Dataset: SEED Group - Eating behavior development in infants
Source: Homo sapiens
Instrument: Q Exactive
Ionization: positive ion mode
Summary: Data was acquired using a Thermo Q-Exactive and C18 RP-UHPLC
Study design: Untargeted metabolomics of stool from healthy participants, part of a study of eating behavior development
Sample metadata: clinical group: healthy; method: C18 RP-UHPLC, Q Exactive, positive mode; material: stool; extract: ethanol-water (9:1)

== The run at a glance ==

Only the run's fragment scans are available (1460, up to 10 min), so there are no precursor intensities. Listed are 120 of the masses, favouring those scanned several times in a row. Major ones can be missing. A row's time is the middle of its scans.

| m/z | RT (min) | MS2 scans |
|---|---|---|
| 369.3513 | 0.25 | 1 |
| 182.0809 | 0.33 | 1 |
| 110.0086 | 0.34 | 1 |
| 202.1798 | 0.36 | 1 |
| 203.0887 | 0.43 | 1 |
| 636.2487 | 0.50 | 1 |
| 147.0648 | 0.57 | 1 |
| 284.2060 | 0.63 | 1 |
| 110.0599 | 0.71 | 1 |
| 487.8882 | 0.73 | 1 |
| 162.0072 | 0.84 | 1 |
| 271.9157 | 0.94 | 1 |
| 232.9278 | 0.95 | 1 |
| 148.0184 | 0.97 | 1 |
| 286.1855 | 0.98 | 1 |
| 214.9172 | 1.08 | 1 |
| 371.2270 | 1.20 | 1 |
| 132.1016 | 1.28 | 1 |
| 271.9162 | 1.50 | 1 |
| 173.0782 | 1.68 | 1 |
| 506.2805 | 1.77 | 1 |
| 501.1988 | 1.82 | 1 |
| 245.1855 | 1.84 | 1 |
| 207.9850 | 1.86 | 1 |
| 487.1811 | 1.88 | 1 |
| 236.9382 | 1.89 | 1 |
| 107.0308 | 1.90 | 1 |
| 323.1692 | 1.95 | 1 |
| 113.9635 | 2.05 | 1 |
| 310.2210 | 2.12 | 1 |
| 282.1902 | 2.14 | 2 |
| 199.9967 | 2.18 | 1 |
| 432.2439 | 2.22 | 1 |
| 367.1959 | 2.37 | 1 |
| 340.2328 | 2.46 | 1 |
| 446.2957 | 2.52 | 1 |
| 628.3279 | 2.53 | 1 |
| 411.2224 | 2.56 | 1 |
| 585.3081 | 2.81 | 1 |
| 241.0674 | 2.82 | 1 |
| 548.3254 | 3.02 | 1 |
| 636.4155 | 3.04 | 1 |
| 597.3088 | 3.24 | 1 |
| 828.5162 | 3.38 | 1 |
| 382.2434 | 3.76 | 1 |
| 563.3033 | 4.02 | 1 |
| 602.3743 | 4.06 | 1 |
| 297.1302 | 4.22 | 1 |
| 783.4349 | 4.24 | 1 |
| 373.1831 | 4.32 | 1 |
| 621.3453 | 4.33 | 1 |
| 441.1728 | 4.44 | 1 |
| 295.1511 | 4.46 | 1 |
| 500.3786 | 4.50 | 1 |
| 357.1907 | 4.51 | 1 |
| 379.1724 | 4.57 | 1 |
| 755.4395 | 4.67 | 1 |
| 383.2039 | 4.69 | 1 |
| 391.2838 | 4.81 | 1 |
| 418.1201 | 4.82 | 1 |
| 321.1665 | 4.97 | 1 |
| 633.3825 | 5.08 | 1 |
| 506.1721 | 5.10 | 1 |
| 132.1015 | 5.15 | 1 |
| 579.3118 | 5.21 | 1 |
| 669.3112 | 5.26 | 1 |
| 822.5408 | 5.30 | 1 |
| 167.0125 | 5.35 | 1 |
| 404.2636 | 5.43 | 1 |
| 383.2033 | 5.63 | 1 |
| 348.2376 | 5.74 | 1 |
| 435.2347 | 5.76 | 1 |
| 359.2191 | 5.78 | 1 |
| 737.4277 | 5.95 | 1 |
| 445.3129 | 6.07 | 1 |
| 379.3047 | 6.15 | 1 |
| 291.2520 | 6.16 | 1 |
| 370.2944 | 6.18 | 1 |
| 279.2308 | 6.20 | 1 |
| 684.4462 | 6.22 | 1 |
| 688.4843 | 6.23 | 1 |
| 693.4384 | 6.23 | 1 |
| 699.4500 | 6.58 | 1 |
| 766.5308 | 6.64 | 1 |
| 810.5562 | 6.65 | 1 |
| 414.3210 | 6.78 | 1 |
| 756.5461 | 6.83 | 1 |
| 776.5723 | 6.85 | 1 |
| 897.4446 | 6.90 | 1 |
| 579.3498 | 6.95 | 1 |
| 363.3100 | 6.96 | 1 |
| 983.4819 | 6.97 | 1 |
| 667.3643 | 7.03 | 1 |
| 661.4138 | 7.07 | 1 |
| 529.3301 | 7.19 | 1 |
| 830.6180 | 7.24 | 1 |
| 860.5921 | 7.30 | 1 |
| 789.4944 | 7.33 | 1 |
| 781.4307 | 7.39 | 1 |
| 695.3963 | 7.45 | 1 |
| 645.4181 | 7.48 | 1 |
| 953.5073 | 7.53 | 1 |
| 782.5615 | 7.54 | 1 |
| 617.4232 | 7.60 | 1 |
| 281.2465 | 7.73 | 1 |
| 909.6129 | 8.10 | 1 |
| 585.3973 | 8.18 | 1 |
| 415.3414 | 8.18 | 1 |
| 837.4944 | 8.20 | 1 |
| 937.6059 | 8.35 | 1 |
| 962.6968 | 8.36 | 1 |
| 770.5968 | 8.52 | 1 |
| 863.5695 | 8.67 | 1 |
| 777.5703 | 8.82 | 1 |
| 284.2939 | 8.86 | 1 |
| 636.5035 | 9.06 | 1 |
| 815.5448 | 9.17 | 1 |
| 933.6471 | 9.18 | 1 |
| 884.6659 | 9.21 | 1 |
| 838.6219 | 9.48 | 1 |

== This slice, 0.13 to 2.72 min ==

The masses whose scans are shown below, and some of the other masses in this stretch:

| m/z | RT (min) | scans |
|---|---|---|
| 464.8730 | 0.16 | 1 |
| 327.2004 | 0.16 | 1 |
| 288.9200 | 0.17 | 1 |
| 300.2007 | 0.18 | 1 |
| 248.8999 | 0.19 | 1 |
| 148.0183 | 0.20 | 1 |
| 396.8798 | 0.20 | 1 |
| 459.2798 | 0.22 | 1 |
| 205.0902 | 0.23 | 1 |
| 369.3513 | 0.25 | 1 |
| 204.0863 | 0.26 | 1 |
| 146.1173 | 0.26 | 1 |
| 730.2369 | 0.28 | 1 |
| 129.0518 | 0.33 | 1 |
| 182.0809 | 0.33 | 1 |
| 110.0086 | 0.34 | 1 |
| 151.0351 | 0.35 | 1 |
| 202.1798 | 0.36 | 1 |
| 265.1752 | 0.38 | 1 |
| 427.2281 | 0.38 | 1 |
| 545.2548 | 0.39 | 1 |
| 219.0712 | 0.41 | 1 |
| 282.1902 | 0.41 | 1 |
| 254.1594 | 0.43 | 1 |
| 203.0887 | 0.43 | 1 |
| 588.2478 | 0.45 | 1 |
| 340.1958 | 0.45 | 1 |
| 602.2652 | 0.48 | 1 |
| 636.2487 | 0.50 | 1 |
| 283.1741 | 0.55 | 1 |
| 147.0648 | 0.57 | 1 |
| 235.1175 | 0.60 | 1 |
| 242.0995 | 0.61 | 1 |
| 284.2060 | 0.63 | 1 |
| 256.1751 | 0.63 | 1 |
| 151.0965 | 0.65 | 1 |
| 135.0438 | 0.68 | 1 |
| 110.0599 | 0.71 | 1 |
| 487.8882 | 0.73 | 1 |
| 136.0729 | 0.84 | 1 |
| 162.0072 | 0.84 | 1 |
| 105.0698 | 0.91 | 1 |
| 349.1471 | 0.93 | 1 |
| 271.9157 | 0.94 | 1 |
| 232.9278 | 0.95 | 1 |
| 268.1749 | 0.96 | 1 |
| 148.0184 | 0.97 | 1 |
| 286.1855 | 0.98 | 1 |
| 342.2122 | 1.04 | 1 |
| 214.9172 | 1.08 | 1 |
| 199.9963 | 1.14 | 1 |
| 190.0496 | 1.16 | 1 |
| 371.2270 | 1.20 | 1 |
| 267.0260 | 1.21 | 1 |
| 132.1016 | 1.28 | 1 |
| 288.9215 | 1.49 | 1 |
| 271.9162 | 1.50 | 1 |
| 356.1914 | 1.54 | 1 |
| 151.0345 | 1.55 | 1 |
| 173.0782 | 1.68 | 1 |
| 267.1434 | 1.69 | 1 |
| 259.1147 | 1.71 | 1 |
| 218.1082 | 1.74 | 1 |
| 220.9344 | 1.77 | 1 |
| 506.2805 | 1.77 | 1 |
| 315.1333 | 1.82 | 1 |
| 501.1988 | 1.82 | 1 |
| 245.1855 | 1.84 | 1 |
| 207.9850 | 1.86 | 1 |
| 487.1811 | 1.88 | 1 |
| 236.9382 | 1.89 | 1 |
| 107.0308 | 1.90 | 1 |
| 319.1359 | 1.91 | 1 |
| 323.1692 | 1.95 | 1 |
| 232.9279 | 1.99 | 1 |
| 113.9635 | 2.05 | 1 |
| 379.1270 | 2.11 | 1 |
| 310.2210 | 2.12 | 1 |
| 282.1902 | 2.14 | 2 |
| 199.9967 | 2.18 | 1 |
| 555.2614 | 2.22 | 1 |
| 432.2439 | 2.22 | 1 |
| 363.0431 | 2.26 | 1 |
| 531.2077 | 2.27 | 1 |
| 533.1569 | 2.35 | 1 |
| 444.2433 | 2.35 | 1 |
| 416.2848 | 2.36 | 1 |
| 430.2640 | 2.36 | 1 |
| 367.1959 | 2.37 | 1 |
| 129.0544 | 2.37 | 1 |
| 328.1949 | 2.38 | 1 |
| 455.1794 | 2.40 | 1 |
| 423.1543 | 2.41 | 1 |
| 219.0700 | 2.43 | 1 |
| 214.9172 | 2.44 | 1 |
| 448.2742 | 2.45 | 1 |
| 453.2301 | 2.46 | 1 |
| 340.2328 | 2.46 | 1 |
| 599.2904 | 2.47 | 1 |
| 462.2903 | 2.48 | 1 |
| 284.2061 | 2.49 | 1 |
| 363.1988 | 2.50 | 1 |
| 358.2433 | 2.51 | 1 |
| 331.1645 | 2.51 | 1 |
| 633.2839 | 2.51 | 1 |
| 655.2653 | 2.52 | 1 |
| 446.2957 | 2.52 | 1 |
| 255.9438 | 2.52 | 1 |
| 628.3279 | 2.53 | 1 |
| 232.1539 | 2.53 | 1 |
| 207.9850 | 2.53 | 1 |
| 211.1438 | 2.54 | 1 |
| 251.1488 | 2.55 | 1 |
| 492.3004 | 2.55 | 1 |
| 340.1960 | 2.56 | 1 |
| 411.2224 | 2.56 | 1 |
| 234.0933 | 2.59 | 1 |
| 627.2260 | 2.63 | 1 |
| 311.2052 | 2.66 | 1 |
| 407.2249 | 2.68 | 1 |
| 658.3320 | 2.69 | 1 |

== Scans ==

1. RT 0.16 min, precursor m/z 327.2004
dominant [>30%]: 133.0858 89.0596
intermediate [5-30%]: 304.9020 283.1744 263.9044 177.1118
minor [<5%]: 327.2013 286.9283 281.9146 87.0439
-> Best structure, with high confidence: heptaethylene glycol, OCCOCCOCCOCCOCCOCCOCCO (C14H30O8, [M+H]+). (p = 0.97). Class: Organooxygen compounds.
Possible structures for C14H30O8 [M+H]+ (probability): heptaethylene glycol, OCCOCCOCCOCCOCCOCCOCCO (0.97); not listed (0.03)
Annotated peaks: 89.0596: C4H9O2+ from *CCOCCO; 177.1118: C8H17O4+ from *CCOCCOCCOCCO; 283.1744: C12H27O7+ loss of C2H4O; 327.2013: precursor

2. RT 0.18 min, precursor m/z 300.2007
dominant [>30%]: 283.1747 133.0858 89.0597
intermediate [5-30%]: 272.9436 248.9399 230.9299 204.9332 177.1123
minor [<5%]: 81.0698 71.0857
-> Best structure, with high confidence: Hexaethylene glycol, OCCOCCOCCOCCOCCOCCO (C12H26O7, [M+NH4]+). (p = 0.90).
Possible structures for C12H26O7 [M+NH4]+ (probability): Hexaethylene glycol, OCCOCCOCCOCCOCCOCCO (0.90); not listed (0.10)
Annotated peaks: 89.0597: C4H9O2+ from *CCOCCO; 283.1747: C12H27O7+ loss of NH3

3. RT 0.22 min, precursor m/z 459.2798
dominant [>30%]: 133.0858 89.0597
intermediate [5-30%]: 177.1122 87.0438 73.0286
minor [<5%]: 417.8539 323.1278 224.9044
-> Best structure, with high confidence: decaethylene glycol, OCCOCCOCCOCCOCCOCCOCCOCCOCCOCCO (C20H42O11, [M+H]+). (p = 0.92). Class: Organooxygen compounds.
Possible structures for C20H42O11 [M+H]+ (probability): decaethylene glycol, OCCOCCOCCOCCOCCOCCOCCOCCOCCOCCO (0.92); not listed (0.08)
Annotated peaks: 73.0286: C3H5O2+; 87.0438: C4H7O2+; 89.0597: C4H9O2+ from *CCOCCO; 177.1122: C8H17O4+ from *CCOCCOCCOCCO

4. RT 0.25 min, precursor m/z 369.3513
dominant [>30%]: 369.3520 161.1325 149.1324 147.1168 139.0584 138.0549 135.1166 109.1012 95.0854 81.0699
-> Composition C27H45+; not identified further. (p = 1.00).
Possible structures (probability): Cholesterol, CC(C)CCCC(C)C1CCC2C3CC=C4CC(O)CCC4(C)C3CCC12C as [M+H-H2O]+ (0.16); CC(C)CCCC(C)C1CCC2C3CCC4CC(O)CC(O)C4(C)C3CCC12C as [M+H-2H2O]+ (0.08); 5alpha-Hydroxycholesterol, CC(C)CCCC(C)C1CCC2C3CCC4(O)CC(O)CCC4(C)C3CCC12C as [M+H-2H2O]+ (0.06); CC(C)CCCC(C)C1CCC2C3CC(O)C4=CCCCC4(C)C3CCC12C as [M+H-H2O]+ (0.06); CC(C)CCCC(C)C1CCC2C3CC=C4C(O)CCCC4(C)C3CCC12C as [M+H-H2O]+ (in silico) (0.03); not listed (0.61)
Annotated peaks: 81.0699: C6H9+; 95.0854: C7H11+; 109.1012: C8H13+; 135.1166: C10H15+; 147.1168: C11H15+; 149.1324: C11H17+; 161.1325: C12H17+; 369.3520: precursor

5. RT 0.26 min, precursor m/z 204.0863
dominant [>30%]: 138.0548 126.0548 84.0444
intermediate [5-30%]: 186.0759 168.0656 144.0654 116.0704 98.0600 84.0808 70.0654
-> Composition C8H14NO5+; not identified further. (p = 1.00).
Annotated peaks: 70.0654: C4H8N+ loss of C4H6O5; 84.0444: C4H6NO+ loss of C4H8O4; 84.0808: C5H10N+ loss of C3H4O5; 98.0600: C5H8NO+ loss of C3H6O4; 116.0704: C5H10NO2+ loss of C3H4O3; 126.0548: C6H8NO2+ loss of C2H6O3; 138.0548: C7H8NO2+; 144.0654: C6H10NO3+ loss of C2H4O2; 168.0656: C8H10NO3+ loss of 2 H2O; 186.0759: C8H12NO4+ loss of H2O

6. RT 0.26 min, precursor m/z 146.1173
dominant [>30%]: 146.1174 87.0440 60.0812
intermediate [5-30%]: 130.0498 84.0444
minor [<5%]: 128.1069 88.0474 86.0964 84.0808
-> Composition C7H16NO2+; not identified further. (p = 1.00).
Annotated peaks: 60.0812: C3H10N+ loss of C4H6O2; 84.0444: C4H6NO+; 86.0964: C5H12N+ loss of C2H4O2; 87.0440: C4H7O2+ loss of C3H9N; 146.1174: precursor

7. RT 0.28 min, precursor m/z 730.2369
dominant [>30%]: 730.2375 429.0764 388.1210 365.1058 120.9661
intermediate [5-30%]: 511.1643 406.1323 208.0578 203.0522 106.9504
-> [M+Na]+ of C26H45NO21; probably Glycan LNT, CC(=O)NC1C(OC2C(O)C(CO)OC(OC3C(CO)OC(O)C(O)C3O)C2O)OC(CO)C(O)C1OC1OC(CO)C(O)C(O)C1O or a near isomer. (p = 0.74).
Possible structures for C26H45NO21 [M+Na]+ (probability): Glycan LNT, CC(=O)NC1C(OC2C(O)C(CO)OC(OC3C(CO)OC(O)C(O)C3O)C2O)OC(CO)C(O)C1OC1OC(CO)C(O)C(O)C1O (0.05); beta-Gal-(1->3)-GlcNAc-(1->3)-Gal-(1->3)-Glc, CC(=O)NC1C(OC2C(O)C(CO)OC(OC3C(O)C(O)OC(CO)C3O)C2O)OC(CO)C(O)C1OC1OC(CO)C(O)C(O)C1O (0.04); CC(=O)NC1C(OC2C(O)C(O)OC(CO)C2O)OC(CO)C(O)C1OC1OC(CO)C(O)C(OC2OC(CO)C(O)C(O)C2O)C1O (0.03); not listed (0.88)
Annotated peaks: 203.0522: C6H12NaO6+; 208.0578: C8H11NNaO4+; 388.1210: C14H23NNaO10+; 406.1323: C14H25NNaO11+; 429.0764: C13H19NO15+•; 730.2375: precursor

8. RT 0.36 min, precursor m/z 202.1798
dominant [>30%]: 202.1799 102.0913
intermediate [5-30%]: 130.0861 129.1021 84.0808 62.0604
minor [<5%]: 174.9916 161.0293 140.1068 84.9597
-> Tentative: 4-Hydroxy-1-(2-hydroxyethyl)-2,2,6,6-tetramethylpiperidine (C11H23NO2, [M+H]+), CC1(C)CC(O)CC(C)(C)N1CCO, or a close isomer.
Annotated peaks: 62.0604: C2H8NO+ loss of C9H16O; 84.0808: C5H10N+ loss of C6H14O2; 102.0913: C5H12NO+ loss of C6H12O; 202.1799: precursor

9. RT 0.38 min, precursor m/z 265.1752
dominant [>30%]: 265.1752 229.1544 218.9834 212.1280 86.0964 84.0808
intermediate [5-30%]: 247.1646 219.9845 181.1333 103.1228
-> C11H25N2O5+; most likely C11H24N2O5 as [M+H]+. No structure assigned. (p = 0.97).
Possible structures for C11H24N2O5 [M+H]+ (probability): NCCCCCNCC(=O)C(O)C(O)C(O)CO (in silico) (0.11); NCCCCCNC(C=O)C(O)C(O)C(O)CO (in silico) (0.03); not listed (0.86)
Annotated peaks: 84.0808: C5H10N+ loss of C6H15NO5; 86.0964: C5H12N+ loss of C6H13NO5; 103.1228: C5H15N2+ loss of C6H10O5; 181.1333: C10H17N2O+; 212.1280: C11H18NO3+ loss of 2 H2O + NH3; 229.1544: C11H21N2O3+ loss of 2 H2O; 247.1646: C11H23N2O4+ loss of H2O; 265.1752: precursor

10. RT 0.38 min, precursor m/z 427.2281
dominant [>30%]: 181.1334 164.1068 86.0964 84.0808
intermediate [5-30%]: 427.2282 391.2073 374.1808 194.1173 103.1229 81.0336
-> C17H35N2O10+; most likely C17H34N2O10 as [M+H]+. No structure assigned. (p = 0.93).
Annotated peaks: 81.0336: C5H5O+; 84.0808: C5H10N+; 86.0964: C5H12N+; 103.1229: C5H15N2+; 164.1068: C10H14NO+; 181.1334: C10H17N2O+; 194.1173: C11H16NO2+; 374.1808: C17H28NO8+ loss of 2 H2O + NH3; 391.2073: C17H31N2O8+ loss of 2 H2O; 427.2282: precursor

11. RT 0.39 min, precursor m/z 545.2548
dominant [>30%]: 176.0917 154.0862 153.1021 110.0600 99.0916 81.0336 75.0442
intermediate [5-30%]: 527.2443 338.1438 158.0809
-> Mass differences fit H2O to 527.2443. Formula candidates: C21H41N2O14+, score 0.64. If right, neutral C21H40N2O14, [M+H]+. Assuming C21H41N2O14+: assigned product ions: 527.2443 C21H39N2O13+, 338.1438 C13H24NO9+, 176.0917 C7H14NO4+, 158.0809 C7H12NO3+, 154.0862 C8H12NO2+, 153.1021 C8H13N2O+, 110.0600 C6H8NO+, 99.0916 C5H11N2+, 81.0336 C5H5O+, 75.0442 C3H7O2+. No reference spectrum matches.

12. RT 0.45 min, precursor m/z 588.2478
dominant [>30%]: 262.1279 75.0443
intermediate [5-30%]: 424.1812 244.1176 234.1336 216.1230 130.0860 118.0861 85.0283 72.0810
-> C23H42NO16+; most likely C23H41NO16 as [M+H]+. No structure assigned. (p = 0.95).
Annotated peaks: 72.0810: C4H10N+; 75.0443: C3H7O2+; 85.0283: C4H5O2+; 118.0861: C5H12NO2+; 130.0860: C6H12NO2+; 216.1230: C10H18NO4+; 234.1336: C10H20NO5+; 244.1176: C11H18NO5+; 262.1279: C11H20NO6+; 424.1812: C17H30NO11+ loss of C6H12O5

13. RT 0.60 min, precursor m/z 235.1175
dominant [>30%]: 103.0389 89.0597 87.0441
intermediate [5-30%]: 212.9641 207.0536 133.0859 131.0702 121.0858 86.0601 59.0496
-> Composition C10H19O6+; not identified further. (p = 0.99).
Possible structures (probability): O=C1COCCOCCOCCOCCO1 as [M+H]+ (in silico) (0.12); O=C(CO)OCCOCCOCCOCCO as [M+H-H2O]+ (0.05); not listed (0.83)
Annotated peaks: 59.0496: C3H7O+ loss of C7H12O5; 87.0441: C4H7O2+ loss of C6H12O4; 89.0597: C4H9O2+ loss of C6H10O4; 103.0389: C4H7O3+ loss of C6H12O3; 121.0858: C5H13O3+ loss of C5H6O3; 131.0702: C6H11O3+ loss of C4H8O3

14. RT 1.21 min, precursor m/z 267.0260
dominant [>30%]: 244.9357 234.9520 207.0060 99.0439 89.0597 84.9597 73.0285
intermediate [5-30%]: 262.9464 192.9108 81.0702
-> Mass differences fit C2H4O2 to 207.0060. Fragments with one fitting formula: 99.0439 C5H7O2+, 89.0597 C4H9O2+, 81.0702 C6H9+, 73.0285 C3H5O2+. Possible markers: 89.0597 (polyethylene glycol unit). Formula: undetermined. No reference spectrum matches.

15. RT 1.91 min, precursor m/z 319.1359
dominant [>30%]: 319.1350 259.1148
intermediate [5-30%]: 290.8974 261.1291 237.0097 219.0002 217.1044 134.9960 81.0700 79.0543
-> C12H24NaO8+; most likely C12H24O8 as [M+Na]+. No structure assigned. (p = 0.99).
Annotated peaks: 79.0543: C6H7+; 81.0700: C6H9+; 217.1044: C8H18NaO5+ loss of C4H6O3; 259.1148: C10H20NaO6+ loss of C2H4O2; 319.1350: precursor

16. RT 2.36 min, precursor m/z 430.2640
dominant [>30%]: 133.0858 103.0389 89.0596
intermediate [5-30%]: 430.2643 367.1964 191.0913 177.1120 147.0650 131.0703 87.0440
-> Tentatively CCOC(=O)COCCOCCOCCOCCOCCOCCOCCO (C18H36O10, [M+NH4]+). (p = 0.68).
Possible structures for C18H36O10 [M+NH4]+ (probability): CCOC(=O)COCCOCCOCCOCCOCCOCCOCCO (0.68); COC(=O)CCOCCOCCOCCOCCOCCOCCOCCO (0.05); not listed (0.27)
Annotated peaks: 87.0440: C4H7O2+; 89.0596: C4H9O2+; 103.0389: C4H7O3+; 131.0703: C6H11O3+; 147.0650: C6H11O4+; 177.1120: C8H17O4+; 191.0913: C8H15O5+; 367.1964: C16H31O9+; 430.2643: precursor

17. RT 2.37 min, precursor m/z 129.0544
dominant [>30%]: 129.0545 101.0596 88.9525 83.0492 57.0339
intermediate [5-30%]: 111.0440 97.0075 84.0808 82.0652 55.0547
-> Mass differences fit H2O to 111.0440, CO to 101.0596, CH2O2 to 83.0492, C2H2O3 to 55.0547. Fragments with one fitting formula: 111.0440 C6H7O2+, 101.0596 C5H9O2+, 83.0492 C5H7O+, 57.0339 C3H5O+, 55.0547 C4H7+. Formula: undetermined. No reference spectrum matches.

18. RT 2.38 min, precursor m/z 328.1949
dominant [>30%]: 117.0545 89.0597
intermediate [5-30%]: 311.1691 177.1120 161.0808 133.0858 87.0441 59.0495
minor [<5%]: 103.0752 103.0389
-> [M+NH4]+ of C13H26O8, probably COC(=O)COCCOCCOCCOCCOCCO. (p = 0.72).
Possible structures for C13H26O8 [M+NH4]+ (probability): COC(=O)COCCOCCOCCOCCOCCO (0.72); not listed (0.28)
Annotated peaks: 59.0495: C3H7O+; 87.0441: C4H7O2+; 89.0597: C4H9O2+ from *CCOCCO; 117.0545: C5H9O3+; 161.0808: C7H13O4+; 177.1120: C8H17O4+ from *CCOCCOCCOCCO; 311.1691: C13H27O8+ loss of NH3

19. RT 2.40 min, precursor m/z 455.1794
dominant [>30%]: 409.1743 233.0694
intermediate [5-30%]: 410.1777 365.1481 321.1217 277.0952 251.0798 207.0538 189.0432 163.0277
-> Reads as metal adduct ion. (p = 0.56)

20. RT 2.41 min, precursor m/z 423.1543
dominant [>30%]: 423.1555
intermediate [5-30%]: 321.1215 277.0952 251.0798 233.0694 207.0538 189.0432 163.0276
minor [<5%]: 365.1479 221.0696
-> Reads as metal adduct ion. (p = 0.51)

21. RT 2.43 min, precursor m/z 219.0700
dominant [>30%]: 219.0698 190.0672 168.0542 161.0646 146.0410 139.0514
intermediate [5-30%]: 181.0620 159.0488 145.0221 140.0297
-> Mass differences fit C2H4O2 to 159.0488. Formula: undetermined. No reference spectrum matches.

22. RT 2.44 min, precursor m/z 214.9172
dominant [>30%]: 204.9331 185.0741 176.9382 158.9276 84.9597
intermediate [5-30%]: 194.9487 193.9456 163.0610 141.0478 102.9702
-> Reads as inorganic or metal-containing ion. (p = 0.80)

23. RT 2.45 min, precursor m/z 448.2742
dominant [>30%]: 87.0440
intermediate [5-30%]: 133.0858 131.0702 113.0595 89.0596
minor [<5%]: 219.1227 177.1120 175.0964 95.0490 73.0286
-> Tentative composition C18H42NO11+. (p = 0.66).
Annotated peaks: 87.0440: C4H7O2+; 89.0596: C4H9O2+; 95.0490: C6H7O+; 113.0595: C6H9O2+; 131.0702: C6H11O3+; 175.0964: C8H15O4+; 219.1227: C10H19O5+

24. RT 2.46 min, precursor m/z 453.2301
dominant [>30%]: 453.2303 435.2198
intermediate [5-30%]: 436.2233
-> Tentative composition C19H34N4NaO7+. Another ion of the same compound would help confirm this. (p = 0.65).
Annotated peaks: 435.2198: C19H32N4NaO6+ loss of H2O; 453.2303: precursor

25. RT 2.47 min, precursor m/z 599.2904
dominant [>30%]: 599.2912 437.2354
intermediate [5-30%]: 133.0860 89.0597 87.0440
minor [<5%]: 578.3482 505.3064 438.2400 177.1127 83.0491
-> C24H48NaO15+; most likely C24H48O15 as [M+Na]+. No structure assigned. Another ion of the same compound would help confirm this. (p = 0.82).
Annotated peaks: 83.0491: C5H7O+; 87.0440: C4H7O2+; 89.0597: C4H9O2+; 177.1127: C8H17O4+; 437.2354: C18H38NaO10+ loss of C6H10O5; 599.2912: precursor

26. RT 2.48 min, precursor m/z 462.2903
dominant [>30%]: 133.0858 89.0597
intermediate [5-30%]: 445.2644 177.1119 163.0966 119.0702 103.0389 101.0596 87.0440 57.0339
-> C19H44NO11+; most likely C19H40O11 as [M+NH4]+. No structure assigned. (p = 0.98).
Possible structures for C19H40O11 [M+NH4]+ (probability): OCCOCCOCCOCCOCCOCCOCCOCCOCC(O)CO (in silico) (0.08); OCCOCCOCCOCCOCCOCCOCCOCCOCCOCO (0.03); not listed (0.89)
Annotated peaks: 57.0339: C3H5O+; 87.0440: C4H7O2+; 89.0597: C4H9O2+; 101.0596: C5H9O2+; 103.0389: C4H7O3+; 119.0702: C5H11O3+; 163.0966: C7H15O4+; 177.1119: C8H17O4+; 445.2644: C19H41O11+ loss of NH3

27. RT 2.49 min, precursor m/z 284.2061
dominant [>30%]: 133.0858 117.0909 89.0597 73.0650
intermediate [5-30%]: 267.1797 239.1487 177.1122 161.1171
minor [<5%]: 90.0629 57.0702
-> Tentatively 3,6,9,12,15-Pentaoxaheptadecan-1-ol, CCOCCOCCOCCOCCOCCO (C12H26O6, [M+NH4]+). (p = 0.62).
Possible structures for C12H26O6 [M+NH4]+ (probability): 3,6,9,12,15-Pentaoxaheptadecan-1-ol, CCOCCOCCOCCOCCOCCO (0.62); not listed (0.38)
Annotated peaks: 57.0702: C4H9+; 73.0650: C4H9O+; 89.0597: C4H9O2+; 117.0909: C6H13O2+; 239.1487: C10H23O6+ loss of C2H7N; 267.1797: C12H27O6+ loss of NH3

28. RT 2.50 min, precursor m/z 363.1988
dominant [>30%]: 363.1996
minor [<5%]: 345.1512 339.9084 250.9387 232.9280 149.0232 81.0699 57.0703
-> Composition C15H32NaO8+; not identified further. Another ion of the same compound would help confirm this.

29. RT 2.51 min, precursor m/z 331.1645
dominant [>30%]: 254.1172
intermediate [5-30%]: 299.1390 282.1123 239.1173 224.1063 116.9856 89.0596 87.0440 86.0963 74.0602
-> Mass differences fit CH4O to 299.1390. Fragments with one fitting formula: 89.0596 C4H9O2+, 87.0440 C4H7O2+, 86.0963 C5H12N+, 74.0602 C3H8NO+. Possible markers: 89.0596 (polyethylene glycol unit). Formula: undetermined. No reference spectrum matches.

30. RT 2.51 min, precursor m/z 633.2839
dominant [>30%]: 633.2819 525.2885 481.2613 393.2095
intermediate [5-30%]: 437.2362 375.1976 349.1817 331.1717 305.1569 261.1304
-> Tentative composition C27H42N6NaO10+. Another ion of the same compound would help confirm this. (p = 0.84)

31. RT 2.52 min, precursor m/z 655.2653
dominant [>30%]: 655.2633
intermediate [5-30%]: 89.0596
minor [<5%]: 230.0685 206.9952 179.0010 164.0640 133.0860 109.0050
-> Fragments with one fitting formula: 89.0596 C4H9O2+. Possible markers: 89.0596 (polyethylene glycol unit). Formula: undetermined. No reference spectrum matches.

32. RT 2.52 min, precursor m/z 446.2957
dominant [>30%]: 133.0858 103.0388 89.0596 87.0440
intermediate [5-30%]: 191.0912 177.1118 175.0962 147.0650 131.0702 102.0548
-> C19H44NO10+; most likely C19H40O10 as [M+NH4]+. No structure assigned. (p = 0.81). Class: Organooxygen compounds.
Annotated peaks: 87.0440: C4H7O2+; 89.0596: C4H9O2+; 103.0388: C4H7O3+; 131.0702: C6H11O3+; 147.0650: C6H11O4+; 175.0962: C8H15O4+; 177.1118: C8H17O4+; 191.0912: C8H15O5+

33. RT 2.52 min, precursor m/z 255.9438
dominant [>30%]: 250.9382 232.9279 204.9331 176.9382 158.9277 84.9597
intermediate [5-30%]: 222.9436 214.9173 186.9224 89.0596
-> Reads as inorganic or metal-containing ion. (p = 0.80)

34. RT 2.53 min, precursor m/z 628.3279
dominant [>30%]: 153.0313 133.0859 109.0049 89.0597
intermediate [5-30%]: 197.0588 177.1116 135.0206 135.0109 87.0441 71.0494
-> C27H46N7O10+; most likely C27H45N7O10 as [M+H]+. No structure assigned. (p = 0.85). Class: Carboxylic acids and derivatives. A better scan would help confirm this.
Annotated peaks: 71.0494: C4H7O+; 87.0441: C4H7O2+; 89.0597: C4H9O2+; 177.1116: C8H17O4+; 197.0588: C13H9O2+

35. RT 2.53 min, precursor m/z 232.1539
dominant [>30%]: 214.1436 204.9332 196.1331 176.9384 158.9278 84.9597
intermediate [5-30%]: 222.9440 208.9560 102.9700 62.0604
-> Composition C11H22NO4+; not identified further. Much of the strong signal is not assigned to this ion.

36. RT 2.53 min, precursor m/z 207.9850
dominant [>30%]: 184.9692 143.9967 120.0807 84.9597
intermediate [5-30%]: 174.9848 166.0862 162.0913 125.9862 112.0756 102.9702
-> Likely calcium adduct ion: CaC6H6N3OS+. (p = 0.63)

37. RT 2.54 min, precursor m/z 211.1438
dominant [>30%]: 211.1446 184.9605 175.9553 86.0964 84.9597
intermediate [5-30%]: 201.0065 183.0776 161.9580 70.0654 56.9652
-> Composition C11H19N2O2+; not identified further. A better scan would help confirm this. Much of the strong signal is not assigned to this ion.

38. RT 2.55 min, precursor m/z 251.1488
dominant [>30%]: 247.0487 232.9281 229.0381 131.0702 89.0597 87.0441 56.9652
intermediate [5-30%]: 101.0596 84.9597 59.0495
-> Fragments with one fitting formula: 131.0702 C6H11O3+, 101.0596 C5H9O2+, 89.0597 C4H9O2+, 87.0441 C4H7O2+, 59.0495 C3H7O+. Possible markers: 89.0597 (polyethylene glycol unit). Formula: undetermined. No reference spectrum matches.

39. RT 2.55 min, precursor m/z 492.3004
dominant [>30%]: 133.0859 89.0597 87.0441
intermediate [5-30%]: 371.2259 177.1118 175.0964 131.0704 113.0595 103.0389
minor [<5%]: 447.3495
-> Tentative composition C20H46NO12+. (p = 0.68).
Annotated peaks: 87.0441: C4H7O2+; 89.0597: C4H9O2+; 103.0389: C4H7O3+; 113.0595: C6H9O2+; 131.0704: C6H11O3+; 175.0964: C8H15O4+; 177.1118: C8H17O4+; 371.2259: C16H35O9+ loss of C4H11NO3

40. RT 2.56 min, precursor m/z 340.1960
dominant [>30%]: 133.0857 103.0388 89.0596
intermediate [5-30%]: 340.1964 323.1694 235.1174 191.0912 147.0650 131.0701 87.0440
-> Tentatively 1,4,7,10,13,16,19-heptaoxacyclohenicosan-2-one, O=C1COCCOCCOCCOCCOCCOCCO1 (C14H26O8, [M+NH4]+). (p = 0.64).
Possible structures for C14H26O8 [M+NH4]+ (probability): 1,4,7,10,13,16,19-heptaoxacyclohenicosan-2-one, O=C1COCCOCCOCCOCCOCCOCCO1 (0.64); not listed (0.36)
Annotated peaks: 87.0440: C4H7O2+; 89.0596: C4H9O2+; 103.0388: C4H7O3+; 131.0701: C6H11O3+; 147.0650: C6H11O4+ loss of C8H19NO4; 191.0912: C8H15O5+ loss of C6H15NO3; 235.1174: C10H19O6+ loss of C4H11NO2; 323.1694: C14H27O8+ loss of NH3; 340.1964: precursor

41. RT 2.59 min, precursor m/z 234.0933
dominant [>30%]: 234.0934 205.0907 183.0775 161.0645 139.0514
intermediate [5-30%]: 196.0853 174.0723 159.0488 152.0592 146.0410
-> Mass differences fit C2H4O2 to 174.0723. Formula: undetermined. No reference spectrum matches.

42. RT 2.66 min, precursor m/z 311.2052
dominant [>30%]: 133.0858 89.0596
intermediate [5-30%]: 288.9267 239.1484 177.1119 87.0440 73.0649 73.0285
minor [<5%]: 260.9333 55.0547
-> Composition C14H31O7+; not identified further. Another ion of the same compound would help confirm this. (p = 0.92).
Annotated peaks: 55.0547: C4H7+; 73.0285: C3H5O2+; 73.0649: C4H9O+; 87.0440: C4H7O2+; 89.0596: C4H9O2+; 177.1119: C8H17O4+ loss of C6H14O3; 239.1484: C10H23O6+ loss of C4H8O

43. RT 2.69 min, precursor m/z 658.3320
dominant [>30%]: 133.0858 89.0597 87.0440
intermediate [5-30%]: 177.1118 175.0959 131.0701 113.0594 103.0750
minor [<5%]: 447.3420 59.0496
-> Fragments with one fitting formula: 131.0701 C6H11O3+, 89.0597 C4H9O2+, 87.0440 C4H7O2+. Possible markers: 89.0597 (polyethylene glycol unit). Formula candidates: C34H48N3O10+, score 0.08. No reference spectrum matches.

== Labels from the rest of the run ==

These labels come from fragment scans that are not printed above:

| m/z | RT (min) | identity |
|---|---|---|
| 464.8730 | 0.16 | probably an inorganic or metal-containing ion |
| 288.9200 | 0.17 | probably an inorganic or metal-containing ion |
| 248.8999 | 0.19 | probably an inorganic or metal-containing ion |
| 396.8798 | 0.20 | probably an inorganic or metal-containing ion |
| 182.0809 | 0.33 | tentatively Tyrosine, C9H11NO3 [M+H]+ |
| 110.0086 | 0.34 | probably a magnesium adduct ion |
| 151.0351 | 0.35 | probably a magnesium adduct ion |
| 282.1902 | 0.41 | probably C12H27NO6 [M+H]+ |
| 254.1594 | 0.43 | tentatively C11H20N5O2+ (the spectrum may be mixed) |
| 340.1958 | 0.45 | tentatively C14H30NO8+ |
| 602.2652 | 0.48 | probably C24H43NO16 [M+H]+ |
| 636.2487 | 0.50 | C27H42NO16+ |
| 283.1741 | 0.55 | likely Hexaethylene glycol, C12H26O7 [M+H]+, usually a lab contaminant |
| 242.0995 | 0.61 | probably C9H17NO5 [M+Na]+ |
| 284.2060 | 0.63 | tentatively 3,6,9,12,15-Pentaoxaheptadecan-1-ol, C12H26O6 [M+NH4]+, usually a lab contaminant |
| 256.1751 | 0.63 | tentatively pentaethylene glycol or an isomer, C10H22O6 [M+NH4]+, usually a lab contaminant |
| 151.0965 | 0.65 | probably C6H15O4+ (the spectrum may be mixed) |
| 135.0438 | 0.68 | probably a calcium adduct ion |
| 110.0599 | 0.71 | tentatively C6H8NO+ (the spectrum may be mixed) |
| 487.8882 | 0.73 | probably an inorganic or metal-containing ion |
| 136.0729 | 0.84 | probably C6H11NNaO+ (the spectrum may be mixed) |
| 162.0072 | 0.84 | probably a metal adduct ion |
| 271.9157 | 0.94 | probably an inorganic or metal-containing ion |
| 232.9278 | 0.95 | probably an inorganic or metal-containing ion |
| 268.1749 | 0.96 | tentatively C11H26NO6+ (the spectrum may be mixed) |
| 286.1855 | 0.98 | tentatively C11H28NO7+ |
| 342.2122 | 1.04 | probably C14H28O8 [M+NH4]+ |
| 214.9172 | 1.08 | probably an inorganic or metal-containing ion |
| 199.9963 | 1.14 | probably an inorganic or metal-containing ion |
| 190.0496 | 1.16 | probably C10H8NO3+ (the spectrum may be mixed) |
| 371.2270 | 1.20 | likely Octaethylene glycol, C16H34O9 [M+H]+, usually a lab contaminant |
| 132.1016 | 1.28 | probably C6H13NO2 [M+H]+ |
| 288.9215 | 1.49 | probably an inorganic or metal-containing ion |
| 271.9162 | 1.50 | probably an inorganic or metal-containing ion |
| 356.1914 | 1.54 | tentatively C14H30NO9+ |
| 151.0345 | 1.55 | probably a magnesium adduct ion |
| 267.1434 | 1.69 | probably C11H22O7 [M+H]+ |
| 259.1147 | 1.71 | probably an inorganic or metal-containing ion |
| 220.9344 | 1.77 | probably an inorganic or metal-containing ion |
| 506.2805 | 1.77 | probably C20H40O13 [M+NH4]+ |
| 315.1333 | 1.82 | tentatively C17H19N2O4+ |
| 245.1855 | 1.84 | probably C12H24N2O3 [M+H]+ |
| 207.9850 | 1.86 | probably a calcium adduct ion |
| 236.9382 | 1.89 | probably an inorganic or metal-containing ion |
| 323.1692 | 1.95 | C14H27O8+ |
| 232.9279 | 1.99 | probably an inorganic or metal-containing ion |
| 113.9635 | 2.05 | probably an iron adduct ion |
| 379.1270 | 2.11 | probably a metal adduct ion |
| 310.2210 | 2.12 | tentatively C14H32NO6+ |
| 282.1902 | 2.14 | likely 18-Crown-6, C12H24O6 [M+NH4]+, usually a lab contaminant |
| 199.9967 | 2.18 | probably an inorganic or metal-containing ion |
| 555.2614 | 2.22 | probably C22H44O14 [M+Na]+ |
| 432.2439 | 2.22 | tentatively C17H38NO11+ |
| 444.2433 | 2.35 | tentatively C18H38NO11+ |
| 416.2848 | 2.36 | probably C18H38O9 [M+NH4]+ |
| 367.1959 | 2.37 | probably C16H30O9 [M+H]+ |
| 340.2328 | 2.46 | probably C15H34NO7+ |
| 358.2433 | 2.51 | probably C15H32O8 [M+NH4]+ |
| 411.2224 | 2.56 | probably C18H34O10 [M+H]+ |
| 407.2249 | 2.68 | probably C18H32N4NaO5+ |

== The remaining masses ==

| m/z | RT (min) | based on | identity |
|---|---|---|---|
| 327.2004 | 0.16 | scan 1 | heptaethylene glycol, C14H30O8 [M+H]+, usually a lab contaminant |
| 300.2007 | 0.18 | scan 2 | Hexaethylene glycol, C12H26O7 [M+NH4]+, usually a lab contaminant |
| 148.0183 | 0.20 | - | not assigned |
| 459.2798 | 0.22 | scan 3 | decaethylene glycol, C20H42O11 [M+H]+, usually a lab contaminant |
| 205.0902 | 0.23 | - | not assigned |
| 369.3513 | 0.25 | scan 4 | C27H45+ |
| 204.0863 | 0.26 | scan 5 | C8H14NO5+ |
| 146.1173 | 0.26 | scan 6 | C7H16NO2+ |
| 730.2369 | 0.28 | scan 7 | likely Glycan LNT or an isomer, C26H45NO21 [M+Na]+ |
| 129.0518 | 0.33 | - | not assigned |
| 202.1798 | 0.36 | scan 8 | tentatively 4-Hydroxy-1-(2-hydroxyethyl)-2,2,6,6-tetramethylpiperidine or an isomer, C11H23NO2 [M+H]+, usually a lab contaminant |
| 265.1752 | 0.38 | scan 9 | probably C11H24N2O5 [M+H]+ |
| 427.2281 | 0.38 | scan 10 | probably C17H34N2O10 [M+H]+ |
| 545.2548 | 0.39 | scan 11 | not assigned |
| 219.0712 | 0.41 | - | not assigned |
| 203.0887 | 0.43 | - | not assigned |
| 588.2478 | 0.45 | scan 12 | probably C23H41NO16 [M+H]+ |
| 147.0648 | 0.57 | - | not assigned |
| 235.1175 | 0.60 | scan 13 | C10H19O6+ |
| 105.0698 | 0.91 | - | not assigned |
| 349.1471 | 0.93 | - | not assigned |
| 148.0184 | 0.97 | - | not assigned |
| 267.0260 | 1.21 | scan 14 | not assigned |
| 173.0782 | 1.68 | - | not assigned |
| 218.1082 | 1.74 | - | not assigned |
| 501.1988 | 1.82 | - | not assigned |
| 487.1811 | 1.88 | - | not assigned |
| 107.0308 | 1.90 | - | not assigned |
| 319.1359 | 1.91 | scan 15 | probably C12H24O8 [M+Na]+ |
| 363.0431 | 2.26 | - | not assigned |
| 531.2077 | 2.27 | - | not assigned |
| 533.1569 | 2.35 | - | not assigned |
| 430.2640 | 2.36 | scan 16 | tentatively CCOC(=O)COCCOCCOCCOCCOCCOCCOCCO, C18H36O10 [M+NH4]+, usually a lab contaminant |
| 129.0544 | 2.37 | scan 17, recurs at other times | not assigned (perhaps background, or a peak's tail) |
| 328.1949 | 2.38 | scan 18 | likely COC(=O)COCCOCCOCCOCCOCCO, C13H26O8 [M+NH4]+, usually a lab contaminant |
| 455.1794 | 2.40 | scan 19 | probably a metal adduct ion |
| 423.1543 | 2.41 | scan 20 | probably a metal adduct ion |
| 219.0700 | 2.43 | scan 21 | not assigned |
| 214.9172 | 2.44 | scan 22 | probably an inorganic or metal-containing ion |
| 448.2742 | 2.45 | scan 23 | tentatively C18H42NO11+, in a PEG-type series, so probably a contaminant |
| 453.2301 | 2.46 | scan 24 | tentatively C19H34N4NaO7+ |
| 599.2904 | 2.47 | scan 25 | probably C24H48O15 [M+Na]+ |
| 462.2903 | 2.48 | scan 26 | probably C19H40O11 [M+NH4]+, in a PEG-type series, so probably a contaminant |
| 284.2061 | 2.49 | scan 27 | tentatively 3,6,9,12,15-Pentaoxaheptadecan-1-ol, C12H26O6 [M+NH4]+, usually a lab contaminant |
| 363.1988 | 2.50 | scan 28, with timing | probably [M+Na]+ of the molecule that gives 358.2433 (C15H32O8) |
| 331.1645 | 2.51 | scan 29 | not assigned |
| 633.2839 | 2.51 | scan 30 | tentatively C27H42N6NaO10+ |
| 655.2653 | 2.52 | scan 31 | not assigned |
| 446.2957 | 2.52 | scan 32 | probably C19H40O10 [M+NH4]+ |
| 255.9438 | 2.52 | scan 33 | probably an inorganic or metal-containing ion |
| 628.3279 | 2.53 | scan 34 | probably C27H45N7O10 [M+H]+ |
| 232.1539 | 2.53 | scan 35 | probably C11H22NO4+ (the spectrum may be mixed) |
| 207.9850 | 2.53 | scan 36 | probably a calcium adduct ion |
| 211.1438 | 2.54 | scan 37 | probably C11H19N2O2+ (the spectrum may be mixed) |
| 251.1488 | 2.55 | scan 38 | not assigned |
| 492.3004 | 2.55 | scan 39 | tentatively C20H46NO12+, in a PEG-type series, so probably a contaminant |
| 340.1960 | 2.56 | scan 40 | tentatively 1,4,7,10,13,16,19-heptaoxacyclohenicosan-2-one, C14H26O8 [M+NH4]+, usually a lab contaminant |
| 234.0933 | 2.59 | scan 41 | not assigned |
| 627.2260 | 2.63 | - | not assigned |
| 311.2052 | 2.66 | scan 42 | probably C14H31O7+ |
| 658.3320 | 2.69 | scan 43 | not assigned |

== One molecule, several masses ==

- At 2.51 min, 2 masses probably come from one molecule, C15H32O8: 358.2433 [M+NH4]+ and 363.1988 [M+Na]+.